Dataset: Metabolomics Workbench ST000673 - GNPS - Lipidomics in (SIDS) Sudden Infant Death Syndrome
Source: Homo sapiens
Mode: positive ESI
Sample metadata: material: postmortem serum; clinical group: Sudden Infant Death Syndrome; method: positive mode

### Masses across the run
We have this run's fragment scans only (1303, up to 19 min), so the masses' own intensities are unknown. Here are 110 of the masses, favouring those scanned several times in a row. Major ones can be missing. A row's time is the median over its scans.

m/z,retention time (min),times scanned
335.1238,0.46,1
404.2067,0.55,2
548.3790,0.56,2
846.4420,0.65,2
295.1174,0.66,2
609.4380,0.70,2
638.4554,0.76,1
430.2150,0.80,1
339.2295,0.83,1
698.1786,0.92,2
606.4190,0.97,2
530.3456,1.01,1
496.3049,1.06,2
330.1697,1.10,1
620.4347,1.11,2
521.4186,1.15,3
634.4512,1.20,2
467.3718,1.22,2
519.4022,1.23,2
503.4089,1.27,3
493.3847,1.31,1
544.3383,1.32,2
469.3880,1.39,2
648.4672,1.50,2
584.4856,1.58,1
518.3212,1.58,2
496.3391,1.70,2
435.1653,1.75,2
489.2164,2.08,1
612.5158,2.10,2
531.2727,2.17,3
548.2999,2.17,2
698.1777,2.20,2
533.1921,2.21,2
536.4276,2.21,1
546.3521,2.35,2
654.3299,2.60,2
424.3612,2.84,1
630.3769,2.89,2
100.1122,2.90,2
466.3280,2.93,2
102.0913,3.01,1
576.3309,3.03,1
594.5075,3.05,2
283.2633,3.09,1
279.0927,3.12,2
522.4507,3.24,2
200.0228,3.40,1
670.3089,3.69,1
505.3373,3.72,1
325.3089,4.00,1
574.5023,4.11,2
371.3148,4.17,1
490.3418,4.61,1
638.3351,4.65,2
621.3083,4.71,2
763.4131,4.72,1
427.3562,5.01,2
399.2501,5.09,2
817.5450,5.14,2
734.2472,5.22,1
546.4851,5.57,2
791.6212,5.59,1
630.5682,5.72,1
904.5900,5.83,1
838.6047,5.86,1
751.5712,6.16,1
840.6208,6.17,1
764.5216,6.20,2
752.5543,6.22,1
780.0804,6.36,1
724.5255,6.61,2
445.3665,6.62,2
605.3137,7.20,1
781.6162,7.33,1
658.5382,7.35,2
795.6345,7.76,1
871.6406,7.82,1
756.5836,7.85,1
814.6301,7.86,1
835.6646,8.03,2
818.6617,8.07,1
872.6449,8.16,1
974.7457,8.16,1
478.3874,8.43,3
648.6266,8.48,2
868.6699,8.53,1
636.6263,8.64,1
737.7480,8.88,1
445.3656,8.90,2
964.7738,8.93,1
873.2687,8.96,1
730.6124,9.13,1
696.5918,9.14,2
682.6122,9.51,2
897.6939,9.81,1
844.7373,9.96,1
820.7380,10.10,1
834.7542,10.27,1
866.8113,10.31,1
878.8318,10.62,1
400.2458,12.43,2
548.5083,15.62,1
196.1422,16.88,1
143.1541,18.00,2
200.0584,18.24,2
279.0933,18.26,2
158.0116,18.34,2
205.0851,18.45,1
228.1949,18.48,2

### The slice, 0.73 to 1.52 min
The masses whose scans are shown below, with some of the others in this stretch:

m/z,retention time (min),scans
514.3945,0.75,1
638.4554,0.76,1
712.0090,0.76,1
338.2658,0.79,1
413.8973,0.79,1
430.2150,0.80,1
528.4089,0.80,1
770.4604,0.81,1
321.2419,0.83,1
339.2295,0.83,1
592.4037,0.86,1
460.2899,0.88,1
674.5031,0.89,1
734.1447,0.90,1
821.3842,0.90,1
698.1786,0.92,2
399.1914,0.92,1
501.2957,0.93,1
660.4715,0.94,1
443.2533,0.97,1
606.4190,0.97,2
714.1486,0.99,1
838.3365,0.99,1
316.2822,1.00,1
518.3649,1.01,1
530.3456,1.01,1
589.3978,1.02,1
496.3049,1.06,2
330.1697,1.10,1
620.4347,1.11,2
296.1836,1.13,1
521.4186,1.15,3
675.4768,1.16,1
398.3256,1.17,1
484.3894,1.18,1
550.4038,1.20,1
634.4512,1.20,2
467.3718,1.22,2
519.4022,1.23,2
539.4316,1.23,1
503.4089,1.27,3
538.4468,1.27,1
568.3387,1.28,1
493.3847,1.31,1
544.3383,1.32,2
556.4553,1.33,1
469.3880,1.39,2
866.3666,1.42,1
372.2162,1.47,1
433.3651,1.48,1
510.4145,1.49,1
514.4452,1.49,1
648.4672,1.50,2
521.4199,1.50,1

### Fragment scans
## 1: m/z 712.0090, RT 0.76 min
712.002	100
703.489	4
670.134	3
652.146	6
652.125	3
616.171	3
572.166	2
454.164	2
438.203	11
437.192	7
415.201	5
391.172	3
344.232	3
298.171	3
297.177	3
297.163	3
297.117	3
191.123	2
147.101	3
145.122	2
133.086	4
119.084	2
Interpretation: Low-mass fragments fit 133.086 C6H13O3+.

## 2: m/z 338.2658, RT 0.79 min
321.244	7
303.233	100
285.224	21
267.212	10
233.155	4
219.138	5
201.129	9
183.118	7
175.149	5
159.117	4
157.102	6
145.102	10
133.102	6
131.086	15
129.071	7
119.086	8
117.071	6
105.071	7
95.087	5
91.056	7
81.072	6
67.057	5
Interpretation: Ion formula C20H36NO3+; adduct and structure open.
Peak formulas, by exact mass: 321.244 C20H33O3+ (NH3 lost); 303.233 C20H31O2+ (H2O + NH3 lost); 267.212 C20H27+; 183.118 C14H15+; 175.149 C13H19+; 159.117 C12H15+; 157.102 C12H13+; 145.102 C11H13+; 133.102 C10H13+; 131.086 C10H11+; 119.086 C9H11+; 117.071 C9H9+

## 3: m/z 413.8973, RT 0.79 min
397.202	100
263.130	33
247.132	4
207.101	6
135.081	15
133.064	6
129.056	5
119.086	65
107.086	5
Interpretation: Low-mass fragments fit 135.081 C9H11O+, 119.086 C9H11+.

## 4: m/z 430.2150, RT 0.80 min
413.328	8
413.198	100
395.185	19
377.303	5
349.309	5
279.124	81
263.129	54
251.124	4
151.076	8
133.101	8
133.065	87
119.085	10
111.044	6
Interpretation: Low-mass fragments fit 151.076 C9H11O2+, 133.101 C10H13+, 119.085 C9H11+, 111.044 C6H7O2+.

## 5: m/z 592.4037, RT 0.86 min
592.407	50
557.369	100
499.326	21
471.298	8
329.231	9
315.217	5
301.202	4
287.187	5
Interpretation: Mass differences fit H2O + NH3 to 557.369.

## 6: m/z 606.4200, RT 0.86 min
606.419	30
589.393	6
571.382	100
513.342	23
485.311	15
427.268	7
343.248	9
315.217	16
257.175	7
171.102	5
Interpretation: C31H60NO10+; most likely C31H56O10 as [M+NH4]+. No structure assigned.
Peak formulas, by exact mass: 606.419 C31H60NO10+ (precursor); 589.393 C31H57O10+ (NH3 lost); 571.382 C31H55O9+ (H2O + NH3 lost); 513.342 C28H49O8+; 343.248 C19H35O5+; 315.217 C17H31O5+; 257.175 C14H25O4+; 171.102 C9H15O3+

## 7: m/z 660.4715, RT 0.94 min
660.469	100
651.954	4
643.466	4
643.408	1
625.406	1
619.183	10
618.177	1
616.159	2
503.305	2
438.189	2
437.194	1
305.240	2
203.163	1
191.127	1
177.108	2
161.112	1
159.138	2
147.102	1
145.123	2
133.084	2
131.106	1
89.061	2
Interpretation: Low-mass fragments fit 147.102 C7H15O3+, 145.123 C8H17O2+.

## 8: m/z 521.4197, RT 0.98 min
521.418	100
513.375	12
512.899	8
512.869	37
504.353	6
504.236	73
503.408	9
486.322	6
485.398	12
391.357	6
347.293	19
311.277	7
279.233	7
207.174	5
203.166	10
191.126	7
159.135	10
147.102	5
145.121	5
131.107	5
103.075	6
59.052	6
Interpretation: Best ion formula, uncertain: C32H57O5+.

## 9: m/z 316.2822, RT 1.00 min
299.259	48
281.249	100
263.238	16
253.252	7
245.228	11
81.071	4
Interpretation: Level 3: related to the [M+NH4]+ ion of Nephromopsic acid, CCCCCCCCCCCCCC1OC(=O)C(C)C1C(=O)O, with -CO (-27.9949 Da). That gives C18H34O3 ([M+NH4]+). The link is tentative.
Peak formulas, by exact mass: 299.259 C18H35O3+ (NH3 lost); 281.249 C18H33O2+ (H2O + NH3 lost); 263.238 C18H31O+ (2 H2O + NH3 lost); 253.252 C17H33O+ (CH5NO2 lost); 245.228 C18H29+

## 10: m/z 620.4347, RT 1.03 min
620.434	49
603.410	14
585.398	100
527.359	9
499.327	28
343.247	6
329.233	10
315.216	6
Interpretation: Mass differences fit NH3 to 603.410, H2O + NH3 to 585.398.

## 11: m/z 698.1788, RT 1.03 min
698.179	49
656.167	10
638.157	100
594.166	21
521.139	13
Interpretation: Candidate ion formulas, none certain: C26H36NO21+ 0.10.

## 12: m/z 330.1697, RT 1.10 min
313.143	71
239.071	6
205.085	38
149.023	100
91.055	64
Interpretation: Ion formula C19H24NO4+; adduct and structure open.
Peak formulas, by exact mass: 313.143 C19H21O4+ (NH3 lost); 149.023 C8H5O3+; 91.055 C7H7+

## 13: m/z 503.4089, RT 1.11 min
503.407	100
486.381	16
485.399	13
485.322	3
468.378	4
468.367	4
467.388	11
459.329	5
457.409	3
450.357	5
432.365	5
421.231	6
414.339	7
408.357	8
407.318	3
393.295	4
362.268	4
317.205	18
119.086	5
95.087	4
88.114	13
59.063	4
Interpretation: Best ion formula, uncertain: C32H55O4+.

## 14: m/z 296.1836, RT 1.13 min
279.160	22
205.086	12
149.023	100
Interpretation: Dibutyl phthalate, CCCCOC(=O)c1ccccc1C(=O)OCCCC or a close isomer (C16H22O4, [M+NH4]+).
Peak formulas, by exact mass: 279.160 C16H23O4+ (NH3 lost); 149.023 C8H5O3+

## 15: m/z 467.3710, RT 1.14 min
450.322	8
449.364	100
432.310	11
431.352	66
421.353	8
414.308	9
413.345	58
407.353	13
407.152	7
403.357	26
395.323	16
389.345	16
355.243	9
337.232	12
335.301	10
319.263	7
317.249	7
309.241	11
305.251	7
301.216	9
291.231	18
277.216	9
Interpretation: Ion formula C28H51O5+; adduct and structure open.
Peak formulas, by exact mass: 449.364 C28H49O4+ (H2O lost); 431.352 C28H47O3+ (2 H2O lost); 407.353 C26H47O3+ (C2H4O2 lost); 403.357 C27H47O2+ (CH2O2 + H2O lost); 319.263 C21H35O2+; 309.241 C19H33O3+; 291.231 C19H31O2+; 277.216 C18H29O2+

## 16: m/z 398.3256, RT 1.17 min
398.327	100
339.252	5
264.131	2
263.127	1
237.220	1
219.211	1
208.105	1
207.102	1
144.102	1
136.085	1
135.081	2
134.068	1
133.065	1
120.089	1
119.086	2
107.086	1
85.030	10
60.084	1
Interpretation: Lipid: CAR 16:1 (C23H43NO4, [M+H]+).
Peak formulas, by exact mass: 398.327 C23H44NO4+ (precursor); 339.252 C20H35O4+ (C3H9N lost); 237.220 C16H29O+; 219.211 C16H27+; 207.102 C12H15O3+; 144.102 C7H14NO2+; 135.081 C9H11O+; 133.065 C9H9O+; 119.086 C9H11+; 107.086 C8H11+

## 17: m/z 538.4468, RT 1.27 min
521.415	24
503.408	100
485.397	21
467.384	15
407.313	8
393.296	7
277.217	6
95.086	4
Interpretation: C32H60NO5+; most likely C32H56O5 as [M+NH4]+. No structure assigned.
Peak formulas, by exact mass: 503.408 C32H55O4+ (H2O + NH3 lost); 485.397 C32H53O3+ (2 H2O + NH3 lost); 277.217 C18H29O2+; 95.086 C7H11+

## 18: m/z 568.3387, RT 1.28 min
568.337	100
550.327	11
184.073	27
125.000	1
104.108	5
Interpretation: [M+H]+ of LPC 22:6, C30H50NO7P (rule-based lipid annotation).
Peak formulas, by exact mass: 568.337 C30H51NO7P+ (precursor); 550.327 C30H49NO6P+ (H2O lost); 184.073 C5H15NO4P+; 125.000 C2H6O4P+; 104.108 C5H14NO+

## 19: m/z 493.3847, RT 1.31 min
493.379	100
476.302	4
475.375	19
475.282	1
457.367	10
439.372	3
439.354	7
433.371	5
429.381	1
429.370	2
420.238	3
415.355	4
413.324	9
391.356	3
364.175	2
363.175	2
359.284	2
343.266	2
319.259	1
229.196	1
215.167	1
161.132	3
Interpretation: Mass differences fit H2O to 475.375, 3 H2O to 439.354, CH2O2 + H2O to 429.370. Low-mass fragments fit 161.132 C12H17+. Candidate ion formulas, none certain: C28H54NaO5+ 0.22.

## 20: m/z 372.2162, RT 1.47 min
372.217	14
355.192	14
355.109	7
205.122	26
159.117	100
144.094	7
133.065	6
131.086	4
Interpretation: C22H30NO4+; most likely C22H26O4 as [M+NH4]+. No structure assigned.
Peak formulas, by exact mass: 372.217 C22H30NO4+ (precursor); 355.192 C22H27O4+ (NH3 lost); 205.122 C13H17O2+; 159.117 C12H15+; 133.065 C9H9O+; 131.086 C10H11+

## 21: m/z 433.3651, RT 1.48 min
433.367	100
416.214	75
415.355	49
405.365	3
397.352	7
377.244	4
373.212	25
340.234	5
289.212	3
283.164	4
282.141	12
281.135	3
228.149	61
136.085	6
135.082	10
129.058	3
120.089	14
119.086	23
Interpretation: Mass differences fit H2O to 415.355. Low-mass fragments fit 119.086 C9H11+.

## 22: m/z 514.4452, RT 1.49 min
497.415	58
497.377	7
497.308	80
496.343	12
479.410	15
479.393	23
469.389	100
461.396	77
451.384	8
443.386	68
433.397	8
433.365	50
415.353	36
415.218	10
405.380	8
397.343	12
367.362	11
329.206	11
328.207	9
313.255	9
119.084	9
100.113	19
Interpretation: Mass differences fit H2O + NH3 to 479.410, C2H7N to 469.389.

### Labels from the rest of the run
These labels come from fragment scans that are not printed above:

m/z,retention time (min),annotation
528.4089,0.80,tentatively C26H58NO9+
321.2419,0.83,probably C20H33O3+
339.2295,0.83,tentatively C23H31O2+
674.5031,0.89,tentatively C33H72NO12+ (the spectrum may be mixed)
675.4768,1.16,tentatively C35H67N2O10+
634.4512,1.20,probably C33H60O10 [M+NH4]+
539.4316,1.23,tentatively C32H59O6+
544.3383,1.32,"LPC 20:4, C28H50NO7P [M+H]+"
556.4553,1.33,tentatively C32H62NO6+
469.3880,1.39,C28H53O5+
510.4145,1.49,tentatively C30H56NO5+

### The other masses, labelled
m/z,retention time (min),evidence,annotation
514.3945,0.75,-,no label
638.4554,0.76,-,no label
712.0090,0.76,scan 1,no label
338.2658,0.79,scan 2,C20H36NO3+
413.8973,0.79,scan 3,no label
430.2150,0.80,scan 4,no label
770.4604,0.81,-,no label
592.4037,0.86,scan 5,no label
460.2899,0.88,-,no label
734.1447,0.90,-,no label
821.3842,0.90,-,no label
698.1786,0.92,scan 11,no label
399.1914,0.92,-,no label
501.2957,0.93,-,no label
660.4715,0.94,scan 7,no label
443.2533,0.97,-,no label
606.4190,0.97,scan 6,probably C31H56O10 [M+NH4]+
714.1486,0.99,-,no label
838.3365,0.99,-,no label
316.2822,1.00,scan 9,probably C18H34O3 [M+NH4]+
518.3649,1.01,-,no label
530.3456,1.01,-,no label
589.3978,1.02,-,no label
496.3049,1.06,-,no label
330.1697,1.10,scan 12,C19H24NO4+
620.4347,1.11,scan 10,no label
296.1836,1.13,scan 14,"Dibutyl phthalate or an isomer, C16H22O4 [M+NH4]+, usually a lab contaminant"
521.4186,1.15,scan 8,tentatively C32H57O5+
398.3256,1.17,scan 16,"CAR 16:1, C23H43NO4 [M+H]+"
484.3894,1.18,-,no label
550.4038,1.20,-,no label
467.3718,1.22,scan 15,C28H51O5+
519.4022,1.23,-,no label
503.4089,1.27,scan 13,tentatively C32H55O4+
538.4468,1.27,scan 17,probably C32H56O5 [M+NH4]+
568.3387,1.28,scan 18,"LPC 22:6, C30H50NO7P [M+H]+"
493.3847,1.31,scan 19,no label
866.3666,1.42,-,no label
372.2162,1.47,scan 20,probably C22H26O4 [M+NH4]+
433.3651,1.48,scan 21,no label
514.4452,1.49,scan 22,no label
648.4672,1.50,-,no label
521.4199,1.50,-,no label